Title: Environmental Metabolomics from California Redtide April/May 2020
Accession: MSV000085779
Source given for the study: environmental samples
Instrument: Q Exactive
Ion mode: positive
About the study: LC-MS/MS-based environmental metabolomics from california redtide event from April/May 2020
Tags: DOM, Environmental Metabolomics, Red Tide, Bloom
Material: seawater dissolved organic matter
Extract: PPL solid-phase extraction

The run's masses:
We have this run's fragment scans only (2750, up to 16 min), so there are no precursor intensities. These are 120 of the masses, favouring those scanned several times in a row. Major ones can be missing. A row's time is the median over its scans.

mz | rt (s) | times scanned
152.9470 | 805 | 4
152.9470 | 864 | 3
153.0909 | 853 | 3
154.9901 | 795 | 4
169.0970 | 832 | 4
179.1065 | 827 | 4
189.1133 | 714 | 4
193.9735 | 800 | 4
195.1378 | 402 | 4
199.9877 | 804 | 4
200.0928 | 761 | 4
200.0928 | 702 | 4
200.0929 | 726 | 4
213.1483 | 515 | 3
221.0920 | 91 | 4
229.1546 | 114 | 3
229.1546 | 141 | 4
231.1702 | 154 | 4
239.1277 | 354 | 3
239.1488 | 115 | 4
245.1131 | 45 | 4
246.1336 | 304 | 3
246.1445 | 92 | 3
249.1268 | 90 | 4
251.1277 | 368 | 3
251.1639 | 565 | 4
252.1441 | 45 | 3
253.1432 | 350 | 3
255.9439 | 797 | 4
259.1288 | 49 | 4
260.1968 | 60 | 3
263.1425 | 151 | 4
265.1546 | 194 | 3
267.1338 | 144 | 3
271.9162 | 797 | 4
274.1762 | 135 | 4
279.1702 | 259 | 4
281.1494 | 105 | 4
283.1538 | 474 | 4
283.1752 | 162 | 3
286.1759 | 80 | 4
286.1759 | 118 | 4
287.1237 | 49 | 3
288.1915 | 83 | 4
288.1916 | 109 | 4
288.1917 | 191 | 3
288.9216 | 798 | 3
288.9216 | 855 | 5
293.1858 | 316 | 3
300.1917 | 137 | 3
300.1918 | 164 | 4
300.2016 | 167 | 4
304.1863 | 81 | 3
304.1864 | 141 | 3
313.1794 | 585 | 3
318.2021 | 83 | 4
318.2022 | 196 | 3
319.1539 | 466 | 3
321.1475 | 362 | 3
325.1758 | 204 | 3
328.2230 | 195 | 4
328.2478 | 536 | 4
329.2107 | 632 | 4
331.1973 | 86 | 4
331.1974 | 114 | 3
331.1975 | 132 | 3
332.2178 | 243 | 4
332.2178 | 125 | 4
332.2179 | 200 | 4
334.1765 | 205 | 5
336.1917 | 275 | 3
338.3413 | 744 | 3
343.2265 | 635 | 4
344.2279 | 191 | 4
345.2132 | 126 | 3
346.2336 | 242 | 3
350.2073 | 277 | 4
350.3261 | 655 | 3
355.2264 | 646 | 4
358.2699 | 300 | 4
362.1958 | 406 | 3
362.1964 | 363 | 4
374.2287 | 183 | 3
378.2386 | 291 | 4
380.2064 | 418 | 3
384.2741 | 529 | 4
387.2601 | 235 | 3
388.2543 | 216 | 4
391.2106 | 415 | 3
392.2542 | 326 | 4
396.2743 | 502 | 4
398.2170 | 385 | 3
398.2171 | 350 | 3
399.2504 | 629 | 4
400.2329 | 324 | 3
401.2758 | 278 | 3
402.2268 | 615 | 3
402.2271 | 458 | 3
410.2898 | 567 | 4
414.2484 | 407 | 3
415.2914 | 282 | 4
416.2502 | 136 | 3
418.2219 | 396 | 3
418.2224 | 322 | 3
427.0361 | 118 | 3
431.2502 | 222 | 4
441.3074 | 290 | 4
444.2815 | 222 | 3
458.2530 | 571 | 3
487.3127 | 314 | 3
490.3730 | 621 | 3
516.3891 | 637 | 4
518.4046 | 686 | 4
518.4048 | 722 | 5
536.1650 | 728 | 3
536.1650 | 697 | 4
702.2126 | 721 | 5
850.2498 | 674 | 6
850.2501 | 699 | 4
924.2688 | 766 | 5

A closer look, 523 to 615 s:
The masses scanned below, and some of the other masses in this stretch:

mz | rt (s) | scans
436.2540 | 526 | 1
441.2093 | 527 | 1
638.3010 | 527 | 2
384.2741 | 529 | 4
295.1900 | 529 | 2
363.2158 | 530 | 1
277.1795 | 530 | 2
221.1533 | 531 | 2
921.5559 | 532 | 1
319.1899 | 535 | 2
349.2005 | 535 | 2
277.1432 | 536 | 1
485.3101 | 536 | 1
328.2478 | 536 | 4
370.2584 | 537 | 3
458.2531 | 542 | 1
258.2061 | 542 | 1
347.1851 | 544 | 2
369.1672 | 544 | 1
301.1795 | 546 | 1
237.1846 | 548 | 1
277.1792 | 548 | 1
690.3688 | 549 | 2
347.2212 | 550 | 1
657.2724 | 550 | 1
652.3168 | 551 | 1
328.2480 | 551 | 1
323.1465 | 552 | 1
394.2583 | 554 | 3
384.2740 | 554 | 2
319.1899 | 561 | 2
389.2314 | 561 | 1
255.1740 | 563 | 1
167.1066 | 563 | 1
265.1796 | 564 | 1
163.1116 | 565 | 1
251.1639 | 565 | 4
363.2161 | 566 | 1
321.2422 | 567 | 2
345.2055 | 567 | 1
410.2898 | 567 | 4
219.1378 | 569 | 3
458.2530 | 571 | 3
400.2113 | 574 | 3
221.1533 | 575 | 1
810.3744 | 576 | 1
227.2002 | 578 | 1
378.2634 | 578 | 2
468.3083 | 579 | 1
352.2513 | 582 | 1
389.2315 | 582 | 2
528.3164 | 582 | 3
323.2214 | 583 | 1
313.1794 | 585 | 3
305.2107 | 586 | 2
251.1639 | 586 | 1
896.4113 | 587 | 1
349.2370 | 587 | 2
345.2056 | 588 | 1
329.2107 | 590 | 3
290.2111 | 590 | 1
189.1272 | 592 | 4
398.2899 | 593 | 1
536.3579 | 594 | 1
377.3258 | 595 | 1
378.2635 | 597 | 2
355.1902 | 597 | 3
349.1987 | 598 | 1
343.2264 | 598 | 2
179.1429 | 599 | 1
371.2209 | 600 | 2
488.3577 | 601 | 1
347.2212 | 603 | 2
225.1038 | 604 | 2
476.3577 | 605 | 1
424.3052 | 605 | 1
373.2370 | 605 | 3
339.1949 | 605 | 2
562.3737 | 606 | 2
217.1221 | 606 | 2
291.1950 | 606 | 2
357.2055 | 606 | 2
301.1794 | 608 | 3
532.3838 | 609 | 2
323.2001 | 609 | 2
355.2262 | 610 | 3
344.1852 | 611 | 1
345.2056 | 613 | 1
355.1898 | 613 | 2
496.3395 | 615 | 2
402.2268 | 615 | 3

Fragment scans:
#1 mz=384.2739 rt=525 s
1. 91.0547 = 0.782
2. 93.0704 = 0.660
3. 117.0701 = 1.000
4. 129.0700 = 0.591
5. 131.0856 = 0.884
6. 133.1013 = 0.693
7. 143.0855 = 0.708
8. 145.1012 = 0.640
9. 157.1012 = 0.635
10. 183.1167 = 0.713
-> Composition C21H38NO5+; not identified further.
Fragment ions: 91.0547 = C7H7+; 93.0704 = C7H9+; 117.0701 = C9H9+; 129.0700 = C10H9+; 131.0856 = C10H11+; 143.0855 = C11H11+; 145.1012 = C11H13+; 157.1012 = C12H13+; 183.1167 = C14H15+

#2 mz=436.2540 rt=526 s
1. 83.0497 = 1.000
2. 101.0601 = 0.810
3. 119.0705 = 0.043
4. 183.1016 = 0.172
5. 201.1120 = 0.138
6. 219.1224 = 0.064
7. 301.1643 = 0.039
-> C20H38NO9+; most likely C20H34O9 as [M+NH4]+. No structure assigned.
Fragment ions: 83.0497 = C5H7O+; 101.0601 = C5H9O2+; 119.0705 = C5H11O3+; 183.1016 = C10H15O3+; 201.1120 = C10H17O4+; 219.1224 = C10H19O5+

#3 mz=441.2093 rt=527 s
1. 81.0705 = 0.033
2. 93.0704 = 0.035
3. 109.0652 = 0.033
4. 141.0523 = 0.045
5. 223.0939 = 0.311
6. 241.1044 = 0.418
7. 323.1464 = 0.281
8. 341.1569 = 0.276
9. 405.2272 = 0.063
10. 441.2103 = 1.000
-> Appears at about the same time as scan 2, and the two masses fit one molecule, C20H34O9, as [M+NH4]+ there and [M+Na]+ here. The ion is then C20H34NaO9+.
Fragment ions: 81.0705 = C6H9+; 93.0704 = C7H9+; 109.0652 = C7H9O+; 141.0523 = C5H10NaO3+; 223.0939 = C10H16NaO4+; 241.1044 = C10H18NaO5+; 323.1464 = C15H24NaO6+; 341.1569 = C15H26NaO7+; 441.2103 = precursor

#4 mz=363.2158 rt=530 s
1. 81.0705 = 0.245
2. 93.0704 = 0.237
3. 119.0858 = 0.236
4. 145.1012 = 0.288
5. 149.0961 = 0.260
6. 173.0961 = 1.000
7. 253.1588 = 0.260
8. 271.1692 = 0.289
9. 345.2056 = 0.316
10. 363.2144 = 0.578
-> Level 3: C21H30O5 | [M+H]+ | Hydrocortisone or isomer | C12(C)CC(O)C3C(CCC4=CC(=O)CCC43C)C1CCC2(O)C(=O)CO.
Fragment ions: 81.0705 = C6H9+; 93.0704 = C7H9+; 119.0858 = C9H11+; 145.1012 = C11H13+; 173.0961 = C12H13O+; 253.1588 = C18H21O+; 363.2144 = precursor

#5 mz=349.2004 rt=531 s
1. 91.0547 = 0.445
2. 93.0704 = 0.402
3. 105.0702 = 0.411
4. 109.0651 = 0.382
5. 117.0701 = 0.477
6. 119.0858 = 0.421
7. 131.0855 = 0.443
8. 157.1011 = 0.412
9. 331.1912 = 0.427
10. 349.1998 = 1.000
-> C20H29O5+; most likely C20H28O5 as [M+H]+. No structure assigned.
Fragment ions: 91.0547 = C7H7+; 93.0704 = C7H9+; 105.0702 = C8H9+; 109.0651 = C7H9O+; 117.0701 = C9H9+; 119.0858 = C9H11+; 131.0855 = C10H11+; 157.1011 = C12H13+; 331.1912 = C20H27O4+ (H2O lost); 349.1998 = precursor

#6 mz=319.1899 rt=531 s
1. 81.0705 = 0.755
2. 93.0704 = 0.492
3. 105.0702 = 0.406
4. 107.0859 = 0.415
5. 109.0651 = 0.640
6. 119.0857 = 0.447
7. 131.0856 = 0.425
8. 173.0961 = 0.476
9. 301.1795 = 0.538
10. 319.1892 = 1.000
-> Composition C19H27O4+; not identified further.
Fragment ions: 81.0705 = C6H9+; 93.0704 = C7H9+; 105.0702 = C8H9+; 107.0859 = C8H11+; 109.0651 = C7H9O+; 119.0857 = C9H11+; 131.0856 = C10H11+; 173.0961 = C12H13O+; 301.1795 = C19H25O3+ (H2O lost); 319.1892 = precursor

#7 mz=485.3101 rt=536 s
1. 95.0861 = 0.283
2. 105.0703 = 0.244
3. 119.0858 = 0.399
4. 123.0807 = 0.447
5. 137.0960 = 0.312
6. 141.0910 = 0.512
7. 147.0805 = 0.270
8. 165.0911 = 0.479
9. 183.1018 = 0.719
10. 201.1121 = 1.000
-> C26H45O8+; most likely C26H44O8 as [M+H]+. No structure assigned.
Fragment ions: 95.0861 = C7H11+; 105.0703 = C8H9+; 119.0858 = C9H11+; 123.0807 = C8H11O+; 137.0960 = C9H13O+; 141.0910 = C8H13O2+; 147.0805 = C10H11O+; 165.0911 = C10H13O2+; 183.1018 = C10H15O3+; 201.1121 = C10H17O4+

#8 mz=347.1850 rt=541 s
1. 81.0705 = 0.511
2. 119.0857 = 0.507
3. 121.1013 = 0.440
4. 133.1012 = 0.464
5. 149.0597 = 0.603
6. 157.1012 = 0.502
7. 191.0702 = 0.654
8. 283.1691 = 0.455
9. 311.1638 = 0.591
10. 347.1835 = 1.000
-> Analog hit: 5-[2-(furan-3-yl)ethyl]-8a-(hydroxymethyl)-5,6-dimethyl-3,4,4a,6,7,8-hexahydronaphthalene-1-carboxylic acid | CC1CCC2(CO)C(C(=O)O)=CCCC2C1(C)CCc1ccoc1 | [M+H]+ | delta +13.9793 | +O -H2. Ion C20H27O5+, neutral C20H26O5. Treat the relationship as a lead only.
Fragment ions: 81.0705 = C6H9+; 119.0857 = C9H11+; 149.0597 = C9H9O2+; 157.1012 = C12H13+; 283.1691 = C19H23O2+ (CH2O2 + H2O lost); 311.1638 = C20H23O3+ (2 H2O lost); 347.1835 = precursor

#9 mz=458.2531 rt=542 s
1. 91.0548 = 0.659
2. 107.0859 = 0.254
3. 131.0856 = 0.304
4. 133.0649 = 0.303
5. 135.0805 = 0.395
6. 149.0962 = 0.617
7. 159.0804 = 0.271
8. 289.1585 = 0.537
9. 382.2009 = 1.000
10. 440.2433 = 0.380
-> Composition C26H36NO6+; not identified further.
Fragment ions: 91.0548 = C7H7+; 107.0859 = C8H11+; 131.0856 = C10H11+; 133.0649 = C9H9O+; 135.0805 = C9H11O+; 149.0962 = C10H13O+; 159.0804 = C11H11O+; 382.2009 = C23H28NO4+ (C3H8O2 lost); 440.2433 = C26H34NO5+ (H2O lost)

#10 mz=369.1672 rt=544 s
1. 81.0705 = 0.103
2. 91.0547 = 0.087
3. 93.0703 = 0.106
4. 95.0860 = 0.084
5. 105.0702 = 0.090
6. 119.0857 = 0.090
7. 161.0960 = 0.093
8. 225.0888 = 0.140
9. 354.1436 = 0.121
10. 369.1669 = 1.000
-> C20H26NaO5+; most likely C20H26O5 as [M+Na]+. No structure assigned.
Fragment ions: 81.0705 = C6H9+; 91.0547 = C7H7+; 93.0703 = C7H9+; 95.0860 = C7H11+; 105.0702 = C8H9+; 119.0857 = C9H11+; 161.0960 = C11H13O+; 225.0888 = C13H14NaO2+; 354.1436 = C19H23NaO5+•; 369.1669 = precursor

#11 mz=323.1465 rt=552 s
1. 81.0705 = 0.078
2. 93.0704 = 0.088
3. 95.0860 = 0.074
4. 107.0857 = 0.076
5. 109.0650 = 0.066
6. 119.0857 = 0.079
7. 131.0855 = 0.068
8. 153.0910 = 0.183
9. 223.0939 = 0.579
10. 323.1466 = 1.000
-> Ion formula probably C15H24NaO6+. This ion alone may not settle the call.
Fragment ions: 81.0705 = C6H9+; 93.0704 = C7H9+; 95.0860 = C7H11+; 107.0857 = C8H11+; 109.0650 = C7H9O+; 119.0857 = C9H11+; 131.0855 = C10H11+; 153.0910 = C9H13O2+; 223.0939 = C10H16NaO4+; 323.1466 = precursor

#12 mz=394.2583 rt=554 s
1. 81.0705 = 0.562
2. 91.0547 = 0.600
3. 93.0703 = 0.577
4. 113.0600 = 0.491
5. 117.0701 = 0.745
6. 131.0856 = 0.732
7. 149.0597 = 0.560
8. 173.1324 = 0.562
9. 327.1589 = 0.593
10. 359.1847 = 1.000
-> C22H36NO5+; most likely C22H32O5 as [M+NH4]+. No structure assigned.
Fragment ions: 81.0705 = C6H9+; 91.0547 = C7H7+; 93.0703 = C7H9+; 113.0600 = C6H9O2+; 117.0701 = C9H9+; 131.0856 = C10H11+; 149.0597 = C9H9O2+; 173.1324 = C13H17+

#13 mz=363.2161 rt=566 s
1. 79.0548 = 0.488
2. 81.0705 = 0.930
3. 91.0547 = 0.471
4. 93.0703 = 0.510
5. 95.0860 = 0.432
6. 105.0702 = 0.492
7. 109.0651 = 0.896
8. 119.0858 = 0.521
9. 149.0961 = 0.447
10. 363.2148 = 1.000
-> C21H30O5, [M+H]+: Hydrocortisone or an isomer (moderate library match). CC12CCC(=O)C=C1CCC1C2C(O)CC2(C)C1CCC2(O)C(=O)CO.
Fragment ions: 79.0548 = C6H7+; 81.0705 = C6H9+; 91.0547 = C7H7+; 93.0703 = C7H9+; 95.0860 = C7H11+; 105.0702 = C8H9+; 109.0651 = C7H9O+; 119.0858 = C9H11+; 363.2148 = precursor

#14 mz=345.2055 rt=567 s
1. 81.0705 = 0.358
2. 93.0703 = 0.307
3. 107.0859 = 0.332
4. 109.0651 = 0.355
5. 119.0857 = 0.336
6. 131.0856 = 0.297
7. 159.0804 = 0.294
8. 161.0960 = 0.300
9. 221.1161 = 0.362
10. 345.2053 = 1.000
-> Elutes with scan 13, and the two masses fit one molecule, C21H30O5, as [M+H]+ there and [M+H-H2O]+ here. That would make the ion C21H29O4+.
Fragment ions: 81.0705 = C6H9+; 93.0703 = C7H9+; 107.0859 = C8H11+; 109.0651 = C7H9O+; 119.0857 = C9H11+; 131.0856 = C10H11+; 159.0804 = C11H11O+; 161.0960 = C11H13O+; 345.2053 = precursor

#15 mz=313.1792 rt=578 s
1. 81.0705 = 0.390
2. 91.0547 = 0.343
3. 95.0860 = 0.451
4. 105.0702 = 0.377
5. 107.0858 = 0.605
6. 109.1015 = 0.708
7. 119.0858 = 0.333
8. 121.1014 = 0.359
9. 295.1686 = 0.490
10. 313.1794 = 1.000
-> Composition C20H25O3+; not identified further.
Fragment ions: 81.0705 = C6H9+; 91.0547 = C7H7+; 95.0860 = C7H11+; 105.0702 = C8H9+; 107.0858 = C8H11+; 109.1015 = C8H13+; 119.0858 = C9H11+; 295.1686 = C20H23O2+ (H2O lost); 313.1794 = precursor

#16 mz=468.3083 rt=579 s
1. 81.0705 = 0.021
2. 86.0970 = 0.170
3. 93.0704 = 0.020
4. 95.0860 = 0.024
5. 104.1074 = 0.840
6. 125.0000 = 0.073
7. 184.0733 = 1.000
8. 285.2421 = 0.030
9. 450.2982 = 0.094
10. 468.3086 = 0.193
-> LPC 14:0, C22H46NO7P, [M+H]+; lysophosphatidylcholine by its class-specific fragments.
Fragment ions: 86.0970 = C5H12N+; 104.1074 = C5H14NO+; 125.0000 = C2H6O4P+; 184.0733 = C5H15NO4P+; 450.2982 = C22H45NO6P+ (H2O lost); 468.3086 = precursor

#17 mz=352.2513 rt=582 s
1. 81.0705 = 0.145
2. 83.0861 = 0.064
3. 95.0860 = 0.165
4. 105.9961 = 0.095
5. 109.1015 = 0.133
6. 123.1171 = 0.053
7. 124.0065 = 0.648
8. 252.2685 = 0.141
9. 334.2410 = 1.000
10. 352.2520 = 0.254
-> C17H38NO4S+; most likely C17H37NO4S as [M+H]+. No structure assigned.
Fragment ions: 81.0705 = C6H9+; 83.0861 = C6H11+; 95.0860 = C7H11+; 105.9961 = C2H4NO2S+; 109.1015 = C8H13+; 123.1171 = C9H15+; 124.0065 = C2H6NO3S+; 252.2685 = C17H34N+; 334.2410 = C17H36NO3S+ (H2O lost); 352.2520 = precursor

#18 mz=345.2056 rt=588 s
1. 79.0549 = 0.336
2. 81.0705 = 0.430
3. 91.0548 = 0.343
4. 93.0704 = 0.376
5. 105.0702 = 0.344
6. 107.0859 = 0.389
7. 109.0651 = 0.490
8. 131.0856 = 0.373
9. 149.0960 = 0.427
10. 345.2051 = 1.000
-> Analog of Plomestane (C#CCC12CCC(=O)C=C1CCC1C3CCC(=O)C3(C)CCC12); mass difference +34.0055, +H2O2. Likely C21H28O4, observed as [M+H]+. The link is tentative.
Fragment ions: 79.0549 = C6H7+; 81.0705 = C6H9+; 91.0548 = C7H7+; 93.0704 = C7H9+; 105.0702 = C8H9+; 107.0859 = C8H11+; 109.0651 = C7H9O+; 131.0856 = C10H11+; 149.0960 = C10H13O+; 345.2051 = precursor

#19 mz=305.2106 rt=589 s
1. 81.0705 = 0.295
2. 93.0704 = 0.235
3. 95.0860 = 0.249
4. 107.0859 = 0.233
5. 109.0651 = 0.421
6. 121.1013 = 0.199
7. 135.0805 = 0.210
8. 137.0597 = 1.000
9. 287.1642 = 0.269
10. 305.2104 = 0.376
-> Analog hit: Norethandrolone | CCC1(O)CCC2C3CCC4=CC(=O)CCC4C3CCC21C | [M+H]+ | delta +1.9793 | +O -CH2. That gives C19H28O3 ([M+H]+). The formula is firmer than the structure.
Fragment ions: 81.0705 = C6H9+; 93.0704 = C7H9+; 95.0860 = C7H11+; 107.0859 = C8H11+; 109.0651 = C7H9O+; 135.0805 = C9H11O+; 137.0597 = C8H9O2+; 305.2104 = precursor

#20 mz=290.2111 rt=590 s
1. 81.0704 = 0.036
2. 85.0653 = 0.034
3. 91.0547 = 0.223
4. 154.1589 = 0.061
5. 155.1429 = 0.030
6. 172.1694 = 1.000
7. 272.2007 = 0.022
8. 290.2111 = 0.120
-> C18H28NO2+; most likely C18H27NO2 as [M+H]+. No structure assigned.
Fragment ions: 91.0547 = C7H7+; 154.1589 = C10H20N+; 172.1694 = C10H22NO+; 290.2111 = precursor

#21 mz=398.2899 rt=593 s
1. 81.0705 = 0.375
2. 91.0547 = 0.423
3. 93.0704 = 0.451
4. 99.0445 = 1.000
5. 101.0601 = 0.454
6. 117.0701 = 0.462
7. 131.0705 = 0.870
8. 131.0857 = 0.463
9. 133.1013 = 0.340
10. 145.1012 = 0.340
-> Composition C22H40NO5+; not identified further.
Fragment ions: 81.0705 = C6H9+; 91.0547 = C7H7+; 93.0704 = C7H9+; 99.0445 = C5H7O2+; 101.0601 = C5H9O2+; 117.0701 = C9H9+; 131.0705 = C6H11O3+; 131.0857 = C10H11+; 145.1012 = C11H13+

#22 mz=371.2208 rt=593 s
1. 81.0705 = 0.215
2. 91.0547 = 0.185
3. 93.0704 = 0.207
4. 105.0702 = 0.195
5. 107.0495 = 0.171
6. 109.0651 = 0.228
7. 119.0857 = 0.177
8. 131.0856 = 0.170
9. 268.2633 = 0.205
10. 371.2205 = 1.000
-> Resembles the [M+H]+ spectrum of Bufarenogin (CC12CCC(O)CC1CCC1C2C(=O)C(O)C2(C)C(c3ccc(=O)oc3)CCC12O, m/z 417.2272); the precursor differs by -CH2O2. That gives C23H30O4 ([M+H]+). The formula is firmer than the structure.
Fragment ions: 81.0705 = C6H9+; 91.0547 = C7H7+; 93.0704 = C7H9+; 105.0702 = C8H9+; 107.0495 = C7H7O+; 109.0651 = C7H9O+; 119.0857 = C9H11+; 131.0856 = C10H11+; 371.2205 = precursor

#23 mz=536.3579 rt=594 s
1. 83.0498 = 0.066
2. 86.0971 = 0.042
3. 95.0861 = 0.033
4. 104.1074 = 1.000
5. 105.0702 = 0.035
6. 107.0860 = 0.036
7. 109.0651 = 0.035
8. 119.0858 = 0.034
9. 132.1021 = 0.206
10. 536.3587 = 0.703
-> Composition C30H50NO7+; not identified further.
Fragment ions: 83.0498 = C5H7O+; 86.0971 = C5H12N+; 104.1074 = C5H14NO+; 132.1021 = C6H14NO2+; 536.3587 = precursor

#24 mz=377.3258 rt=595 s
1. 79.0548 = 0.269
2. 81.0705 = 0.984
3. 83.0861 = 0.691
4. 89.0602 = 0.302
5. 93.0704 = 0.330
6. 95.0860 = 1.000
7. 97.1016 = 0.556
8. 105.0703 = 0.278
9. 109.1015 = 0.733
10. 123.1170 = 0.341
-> C21H45O5+; most likely C21H44O5 as [M+H]+. No structure assigned.
Fragment ions: 79.0548 = C6H7+; 81.0705 = C6H9+; 83.0861 = C6H11+; 93.0704 = C7H9+; 95.0860 = C7H11+; 97.1016 = C7H13+; 105.0703 = C8H9+; 109.1015 = C8H13+; 123.1170 = C9H15+

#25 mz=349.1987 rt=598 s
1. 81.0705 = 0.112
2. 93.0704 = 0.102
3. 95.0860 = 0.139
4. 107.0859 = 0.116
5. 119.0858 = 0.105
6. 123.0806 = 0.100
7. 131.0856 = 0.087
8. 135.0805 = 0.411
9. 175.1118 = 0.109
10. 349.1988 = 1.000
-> C18H30NaO5+; most likely C18H30O5 as [M+Na]+. No structure assigned. This ion alone may not settle the call.
Fragment ions: 81.0705 = C6H9+; 93.0704 = C7H9+; 95.0860 = C7H11+; 107.0859 = C8H11+; 119.0858 = C9H11+; 123.0806 = C8H11O+; 131.0856 = C10H11+; 135.0805 = C9H11O+; 175.1118 = C12H15O+; 349.1988 = precursor

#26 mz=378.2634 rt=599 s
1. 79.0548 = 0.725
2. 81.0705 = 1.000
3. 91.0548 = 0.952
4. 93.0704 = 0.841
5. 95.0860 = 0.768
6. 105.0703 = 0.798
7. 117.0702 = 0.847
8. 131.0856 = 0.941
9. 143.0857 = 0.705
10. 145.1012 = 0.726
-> Composition C22H36NO4+; not identified further.
Fragment ions: 79.0548 = C6H7+; 81.0705 = C6H9+; 91.0548 = C7H7+; 93.0704 = C7H9+; 95.0860 = C7H11+; 105.0703 = C8H9+; 117.0702 = C9H9+; 131.0856 = C10H11+; 143.0857 = C11H11+; 145.1012 = C11H13+

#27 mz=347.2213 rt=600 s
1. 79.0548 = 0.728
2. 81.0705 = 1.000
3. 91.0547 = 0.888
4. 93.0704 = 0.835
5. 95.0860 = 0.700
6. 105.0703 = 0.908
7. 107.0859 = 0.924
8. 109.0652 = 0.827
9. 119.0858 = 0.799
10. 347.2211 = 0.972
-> C21H31O4+; most likely C21H30O4 as [M+H]+. No structure assigned.
Fragment ions: 79.0548 = C6H7+; 81.0705 = C6H9+; 91.0547 = C7H7+; 93.0704 = C7H9+; 95.0860 = C7H11+; 105.0703 = C8H9+; 107.0859 = C8H11+; 109.0652 = C7H9O+; 119.0858 = C9H11+; 347.2211 = precursor

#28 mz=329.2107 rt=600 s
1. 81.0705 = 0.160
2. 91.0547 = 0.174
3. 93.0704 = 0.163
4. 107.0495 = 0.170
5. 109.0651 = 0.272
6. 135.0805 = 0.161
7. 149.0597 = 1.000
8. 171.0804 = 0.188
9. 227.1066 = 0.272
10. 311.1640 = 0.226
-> Composition C21H29O3+; not identified further.
Fragment ions: 81.0705 = C6H9+; 91.0547 = C7H7+; 93.0704 = C7H9+; 107.0495 = C7H7O+; 109.0651 = C7H9O+; 135.0805 = C9H11O+; 149.0597 = C9H9O2+; 171.0804 = C12H11O+; 227.1066 = C15H15O2+

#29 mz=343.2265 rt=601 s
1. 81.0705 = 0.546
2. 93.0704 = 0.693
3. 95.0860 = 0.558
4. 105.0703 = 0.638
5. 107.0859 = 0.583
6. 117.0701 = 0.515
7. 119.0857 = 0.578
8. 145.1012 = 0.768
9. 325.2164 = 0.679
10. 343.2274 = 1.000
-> Composition C22H31O3+; not identified further.
Fragment ions: 81.0705 = C6H9+; 93.0704 = C7H9+; 95.0860 = C7H11+; 105.0703 = C8H9+; 107.0859 = C8H11+; 117.0701 = C9H9+; 119.0857 = C9H11+; 145.1012 = C11H13+; 325.2164 = C22H29O2+ (H2O lost); 343.2274 = precursor

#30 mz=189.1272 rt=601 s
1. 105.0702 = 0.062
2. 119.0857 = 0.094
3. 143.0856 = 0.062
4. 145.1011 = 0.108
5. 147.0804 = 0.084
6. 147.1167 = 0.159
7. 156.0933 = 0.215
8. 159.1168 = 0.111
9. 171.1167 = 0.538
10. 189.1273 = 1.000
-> Composition C13H17O+; not identified further.
Fragment ions: 105.0702 = C8H9+ (C5H8O lost); 119.0857 = C9H11+ (C4H6O lost); 143.0856 = C11H11+ (C2H6O lost); 145.1011 = C11H13+ (C2H4O lost); 147.0804 = C10H11O+ (C3H6 lost); 147.1167 = C11H15+ (C2H2O lost); 156.0933 = C12H12+•; 159.1168 = C12H15+ (CH2O lost); 171.1167 = C13H15+ (H2O lost); 189.1273 = precursor

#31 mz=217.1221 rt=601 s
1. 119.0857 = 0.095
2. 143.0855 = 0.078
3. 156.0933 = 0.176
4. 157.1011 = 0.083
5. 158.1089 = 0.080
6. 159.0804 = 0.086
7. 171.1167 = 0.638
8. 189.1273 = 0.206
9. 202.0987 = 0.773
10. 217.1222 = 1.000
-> Composition C14H17O2+; not identified further.
Fragment ions: 119.0857 = C9H11+ (C5H6O2 lost); 143.0855 = C11H11+ (C3H6O2 lost); 156.0933 = C12H12+•; 157.1011 = C12H13+ (C2H4O2 lost); 158.1089 = C12H14+•; 159.0804 = C11H11O+ (C3H6O lost); 171.1167 = C13H15+ (CH2O2 lost); 189.1273 = C13H17O+ (CO lost); 202.0987 = C13H14O2+•; 217.1222 = precursor

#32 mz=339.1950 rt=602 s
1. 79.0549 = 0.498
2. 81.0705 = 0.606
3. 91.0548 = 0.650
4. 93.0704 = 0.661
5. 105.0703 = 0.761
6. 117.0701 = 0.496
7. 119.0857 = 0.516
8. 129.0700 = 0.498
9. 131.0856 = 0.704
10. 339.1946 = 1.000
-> Composition C22H27O3+; not identified further.
Fragment ions: 79.0549 = C6H7+; 81.0705 = C6H9+; 91.0548 = C7H7+; 93.0704 = C7H9+; 105.0703 = C8H9+; 117.0701 = C9H9+; 119.0857 = C9H11+; 129.0700 = C10H9+; 131.0856 = C10H11+; 339.1946 = precursor

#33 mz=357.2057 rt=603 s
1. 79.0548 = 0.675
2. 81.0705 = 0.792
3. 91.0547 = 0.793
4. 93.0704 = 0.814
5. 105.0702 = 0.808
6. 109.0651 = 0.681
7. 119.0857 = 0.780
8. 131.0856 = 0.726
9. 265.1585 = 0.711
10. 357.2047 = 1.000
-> Composition C22H29O4+; not identified further.
Fragment ions: 79.0548 = C6H7+; 81.0705 = C6H9+; 91.0547 = C7H7+; 93.0704 = C7H9+; 105.0702 = C8H9+; 109.0651 = C7H9O+; 119.0857 = C9H11+; 131.0856 = C10H11+; 265.1585 = C19H21O+ (C3H8O3 lost); 357.2047 = precursor

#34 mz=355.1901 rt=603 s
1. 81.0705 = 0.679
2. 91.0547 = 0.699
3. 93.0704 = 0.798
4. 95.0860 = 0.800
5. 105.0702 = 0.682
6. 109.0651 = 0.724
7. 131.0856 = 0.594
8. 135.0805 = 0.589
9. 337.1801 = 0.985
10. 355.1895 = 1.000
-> Composition C22H27O4+; not identified further.
Fragment ions: 81.0705 = C6H9+; 91.0547 = C7H7+; 93.0704 = C7H9+; 95.0860 = C7H11+; 105.0702 = C8H9+; 109.0651 = C7H9O+; 131.0856 = C10H11+; 135.0805 = C9H11O+; 337.1801 = C22H25O3+ (H2O lost); 355.1895 = precursor

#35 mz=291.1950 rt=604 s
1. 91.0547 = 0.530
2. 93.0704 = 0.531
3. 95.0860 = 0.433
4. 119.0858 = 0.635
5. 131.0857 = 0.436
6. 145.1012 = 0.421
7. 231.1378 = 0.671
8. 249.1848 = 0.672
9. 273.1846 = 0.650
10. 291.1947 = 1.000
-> Level 3: related to the [M+H-H2O]+ ion of FA 18:4+1O, CCC=CCC1C(=O)C=CC1CCCCCCCC(=O)O, with +O (+15.9949 Da). Ion formula C18H27O3+. The scaffold is a hypothesis.
Fragment ions: 91.0547 = C7H7+; 93.0704 = C7H9+; 95.0860 = C7H11+; 119.0858 = C9H11+; 131.0857 = C10H11+; 145.1012 = C11H13+; 273.1846 = C18H25O2+ (H2O lost); 291.1947 = precursor

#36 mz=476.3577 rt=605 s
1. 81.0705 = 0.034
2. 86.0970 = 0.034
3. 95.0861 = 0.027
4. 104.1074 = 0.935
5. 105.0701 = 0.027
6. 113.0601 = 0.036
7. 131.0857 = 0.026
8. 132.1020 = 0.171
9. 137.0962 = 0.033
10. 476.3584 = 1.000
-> Ion formula probably C25H50NO7+.
Fragment ions: 104.1074 = C5H14NO+; 132.1020 = C6H14NO2+; 476.3584 = precursor
Ranked candidates for C25H49NO7 [M+H]+: CCCCCCCCCCCCCCC(=O)OCC(O)COC(OCC[N+](C)(C)C)C(=O)[O-] (27%); something else (73%)

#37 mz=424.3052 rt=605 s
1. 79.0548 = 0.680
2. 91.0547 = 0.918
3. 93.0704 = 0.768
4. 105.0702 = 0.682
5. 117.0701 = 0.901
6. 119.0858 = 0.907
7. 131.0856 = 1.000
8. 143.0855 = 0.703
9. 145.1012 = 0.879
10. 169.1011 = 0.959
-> C24H42NO5+; most likely C24H38O5 as [M+NH4]+. No structure assigned.
Fragment ions: 79.0548 = C6H7+; 91.0547 = C7H7+; 93.0704 = C7H9+; 105.0702 = C8H9+; 117.0701 = C9H9+; 119.0858 = C9H11+; 131.0856 = C10H11+; 143.0855 = C11H11+; 145.1012 = C11H13+; 169.1011 = C13H13+

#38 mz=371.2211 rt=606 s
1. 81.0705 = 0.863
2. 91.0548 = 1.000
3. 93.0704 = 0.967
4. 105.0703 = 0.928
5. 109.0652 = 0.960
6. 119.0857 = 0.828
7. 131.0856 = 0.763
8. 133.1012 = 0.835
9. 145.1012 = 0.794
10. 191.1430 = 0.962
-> Level 3: related to the [M+H-H2O]+ ion of 5-[2-(furan-3-yl)ethyl]-8-hydroxy-5,6,8a-trimethyl-3,4,4a,6,7,8-hexahydronaphthalene-1-carboxylic acid, CC1CC(O)C2(C)C(C(=O)O)=CCCC2C1(C)CCc1ccoc1, with +C3H4O (+56.0262 Da). Ion formula C23H31O4+. The formula is firmer than the structure.
Fragment ions: 81.0705 = C6H9+; 91.0548 = C7H7+; 93.0704 = C7H9+; 105.0703 = C8H9+; 109.0652 = C7H9O+; 119.0857 = C9H11+; 131.0856 = C10H11+; 145.1012 = C11H13+

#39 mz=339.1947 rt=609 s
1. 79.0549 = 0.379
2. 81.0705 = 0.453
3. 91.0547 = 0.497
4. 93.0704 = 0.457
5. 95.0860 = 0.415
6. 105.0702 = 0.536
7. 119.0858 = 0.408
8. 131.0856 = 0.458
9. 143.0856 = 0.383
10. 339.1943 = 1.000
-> Composition C22H27O3+; not identified further.
Fragment ions: 79.0549 = C6H7+; 81.0705 = C6H9+; 91.0547 = C7H7+; 93.0704 = C7H9+; 95.0860 = C7H11+; 105.0702 = C8H9+; 119.0858 = C9H11+; 131.0856 = C10H11+; 143.0856 = C11H11+; 339.1943 = precursor

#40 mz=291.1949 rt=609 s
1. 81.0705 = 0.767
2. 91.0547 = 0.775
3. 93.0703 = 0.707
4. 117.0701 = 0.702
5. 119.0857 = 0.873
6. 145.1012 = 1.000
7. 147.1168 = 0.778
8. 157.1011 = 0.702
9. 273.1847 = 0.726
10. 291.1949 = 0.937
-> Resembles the [M+H-H2O]+ spectrum of FA 18:4+1O (CCC=CCC1C(=O)C=CC1CCCCCCCC(=O)O, m/z 275.2006); the precursor differs by +O. That gives C18H27O3+. The scaffold is a hypothesis.
Fragment ions: 81.0705 = C6H9+; 91.0547 = C7H7+; 93.0703 = C7H9+; 117.0701 = C9H9+; 119.0857 = C9H11+; 145.1012 = C11H13+; 147.1168 = C11H15+; 157.1011 = C12H13+; 273.1847 = C18H25O2+ (H2O lost); 291.1949 = precursor

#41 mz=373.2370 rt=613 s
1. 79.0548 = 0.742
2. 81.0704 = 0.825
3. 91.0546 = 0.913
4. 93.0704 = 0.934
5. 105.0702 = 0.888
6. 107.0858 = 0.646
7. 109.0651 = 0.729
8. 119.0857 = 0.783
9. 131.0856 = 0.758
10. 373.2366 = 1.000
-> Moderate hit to Prorenoate, CC12CCC(=O)C=C1C1CC1C1C2CCC2(C)C1CCC2(O)CCC(=O)O; C23H32O4 as [M+H]+. The formula is firmer than the structure.
Fragment ions: 79.0548 = C6H7+; 81.0704 = C6H9+; 91.0546 = C7H7+; 93.0704 = C7H9+; 105.0702 = C8H9+; 107.0858 = C8H11+; 109.0651 = C7H9O+; 119.0857 = C9H11+; 131.0856 = C10H11+; 373.2366 = precursor

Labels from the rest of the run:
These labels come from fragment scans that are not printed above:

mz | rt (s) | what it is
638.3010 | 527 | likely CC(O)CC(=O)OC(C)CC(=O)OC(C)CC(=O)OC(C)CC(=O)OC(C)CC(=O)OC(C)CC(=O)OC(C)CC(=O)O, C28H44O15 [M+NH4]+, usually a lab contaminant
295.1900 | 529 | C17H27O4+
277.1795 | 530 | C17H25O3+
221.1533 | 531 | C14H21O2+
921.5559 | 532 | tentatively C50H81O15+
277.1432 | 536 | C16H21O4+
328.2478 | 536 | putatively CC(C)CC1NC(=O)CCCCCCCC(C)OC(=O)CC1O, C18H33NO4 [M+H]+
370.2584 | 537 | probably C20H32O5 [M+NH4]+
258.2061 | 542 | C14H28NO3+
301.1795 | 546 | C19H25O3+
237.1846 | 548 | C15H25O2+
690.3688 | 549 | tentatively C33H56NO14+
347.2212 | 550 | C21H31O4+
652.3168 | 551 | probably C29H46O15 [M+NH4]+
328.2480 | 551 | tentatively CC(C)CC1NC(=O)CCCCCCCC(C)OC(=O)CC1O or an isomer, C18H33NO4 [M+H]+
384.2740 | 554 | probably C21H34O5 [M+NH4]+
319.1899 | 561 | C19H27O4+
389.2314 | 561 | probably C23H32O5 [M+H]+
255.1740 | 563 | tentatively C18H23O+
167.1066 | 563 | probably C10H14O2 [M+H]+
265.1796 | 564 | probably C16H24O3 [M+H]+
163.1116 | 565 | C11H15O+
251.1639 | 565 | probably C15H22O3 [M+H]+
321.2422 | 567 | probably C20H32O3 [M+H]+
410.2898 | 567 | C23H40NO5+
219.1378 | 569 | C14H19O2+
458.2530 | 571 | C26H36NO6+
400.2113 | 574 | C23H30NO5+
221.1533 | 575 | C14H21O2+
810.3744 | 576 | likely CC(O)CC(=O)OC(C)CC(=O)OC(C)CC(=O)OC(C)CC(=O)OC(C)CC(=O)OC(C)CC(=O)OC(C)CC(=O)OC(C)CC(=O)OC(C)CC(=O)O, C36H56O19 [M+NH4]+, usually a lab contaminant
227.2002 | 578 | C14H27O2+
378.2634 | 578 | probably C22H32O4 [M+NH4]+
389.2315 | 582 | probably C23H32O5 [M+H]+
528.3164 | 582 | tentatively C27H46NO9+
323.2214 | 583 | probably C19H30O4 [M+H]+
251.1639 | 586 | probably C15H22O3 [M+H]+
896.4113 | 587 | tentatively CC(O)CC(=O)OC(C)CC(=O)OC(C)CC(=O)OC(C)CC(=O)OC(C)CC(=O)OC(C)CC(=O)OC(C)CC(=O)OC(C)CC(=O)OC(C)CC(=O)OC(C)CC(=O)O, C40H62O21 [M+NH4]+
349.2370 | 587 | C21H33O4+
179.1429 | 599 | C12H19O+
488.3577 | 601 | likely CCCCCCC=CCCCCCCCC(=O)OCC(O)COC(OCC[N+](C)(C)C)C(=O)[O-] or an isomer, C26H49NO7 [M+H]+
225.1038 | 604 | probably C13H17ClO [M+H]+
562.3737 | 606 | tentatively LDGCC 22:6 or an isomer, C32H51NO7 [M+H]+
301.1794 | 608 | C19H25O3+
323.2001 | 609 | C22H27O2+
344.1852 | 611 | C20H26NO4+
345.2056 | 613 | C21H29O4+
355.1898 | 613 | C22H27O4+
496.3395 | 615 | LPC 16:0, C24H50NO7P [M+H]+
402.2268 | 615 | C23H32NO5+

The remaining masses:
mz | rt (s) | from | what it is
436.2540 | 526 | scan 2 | probably C20H34O9 [M+NH4]+
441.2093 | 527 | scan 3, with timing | probably [M+Na]+ of the molecule that gives 436.2540 (C20H34O9)
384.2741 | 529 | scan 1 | C21H38NO5+
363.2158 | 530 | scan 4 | tentatively Hydrocortisone or an isomer, C21H30O5 [M+H]+
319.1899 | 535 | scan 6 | C19H27O4+
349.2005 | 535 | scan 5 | probably C20H28O5 [M+H]+
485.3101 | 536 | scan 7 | probably C26H44O8 [M+H]+
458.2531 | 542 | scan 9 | C26H36NO6+
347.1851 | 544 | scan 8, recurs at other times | probably C20H26O5 [M+H]+ (perhaps background, or a peak's tail)
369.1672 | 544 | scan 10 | probably C20H26O5 [M+Na]+
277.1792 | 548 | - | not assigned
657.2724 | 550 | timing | probably [M+Na]+ of the molecule that gives 652.3168 (C29H46O15)
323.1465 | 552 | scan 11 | tentatively C15H24NaO6+
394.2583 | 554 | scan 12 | probably C22H32O5 [M+NH4]+
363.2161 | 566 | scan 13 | tentatively Hydrocortisone or an isomer, C21H30O5 [M+H]+
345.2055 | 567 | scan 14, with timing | probably [M+H-H2O]+ of the molecule that gives 363.2161 (tentatively Hydrocortisone or an isomer)
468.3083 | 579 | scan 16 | LPC 14:0, C22H46NO7P [M+H]+
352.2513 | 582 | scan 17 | probably C17H37NO4S [M+H]+
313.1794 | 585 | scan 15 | C20H25O3+
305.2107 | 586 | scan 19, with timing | probably [M+H-H2O]+ of the molecule that gives 323.2214 (C19H30O4)
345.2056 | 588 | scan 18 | probably C21H28O4 [M+H]+
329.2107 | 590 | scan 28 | C21H29O3+
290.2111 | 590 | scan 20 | probably C18H27NO2 [M+H]+
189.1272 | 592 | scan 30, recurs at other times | C13H17O+ (perhaps background, or a peak's tail)
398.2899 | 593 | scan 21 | C22H40NO5+
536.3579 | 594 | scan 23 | C30H50NO7+
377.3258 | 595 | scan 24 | probably C21H44O5 [M+H]+
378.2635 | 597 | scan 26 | C22H36NO4+
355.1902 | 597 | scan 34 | C22H27O4+
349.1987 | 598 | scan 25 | probably C18H30O5 [M+Na]+
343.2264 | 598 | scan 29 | C22H31O3+
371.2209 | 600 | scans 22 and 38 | probably C23H30O4 [M+H]+
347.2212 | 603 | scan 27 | probably C21H30O4 [M+H]+
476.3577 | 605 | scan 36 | tentatively C25H50NO7+
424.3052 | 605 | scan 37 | probably C24H38O5 [M+NH4]+
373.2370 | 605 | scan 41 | tentatively Prorenoate or an isomer, C23H32O4 [M+H]+
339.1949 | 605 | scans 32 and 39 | C22H27O3+
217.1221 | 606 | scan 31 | C14H17O2+
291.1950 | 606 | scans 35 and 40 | C18H27O3+
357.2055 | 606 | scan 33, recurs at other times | C22H29O4+ (perhaps background, or a peak's tail)
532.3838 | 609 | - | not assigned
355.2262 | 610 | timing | probably [M+H-H2O]+ of the molecule that gives 373.2370 (tentatively Prorenoate or an isomer)

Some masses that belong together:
- At 526 s, 2 masses probably come from one molecule, C20H34O9: 436.2540 [M+NH4]+ and 441.2093 [M+Na]+.
- At 551 s, 2 masses probably come from one molecule, C29H46O15: 652.3168 [M+NH4]+ and 657.2724 [M+Na]+.
- At 566 s, 2 masses probably come from one molecule, tentatively Hydrocortisone or an isomer (C21H30O5): 363.2161 [M+H]+ and 345.2055 [M+H-H2O]+.
- At 583 s, 2 masses probably come from one molecule, C19H30O4: 323.2214 [M+H]+ and 305.2107 [M+H-H2O]+.
- At 605 s, 2 masses probably come from one molecule, tentatively Prorenoate or an isomer (C23H32O4): 373.2370 [M+H]+ and 355.2262 [M+H-H2O]+.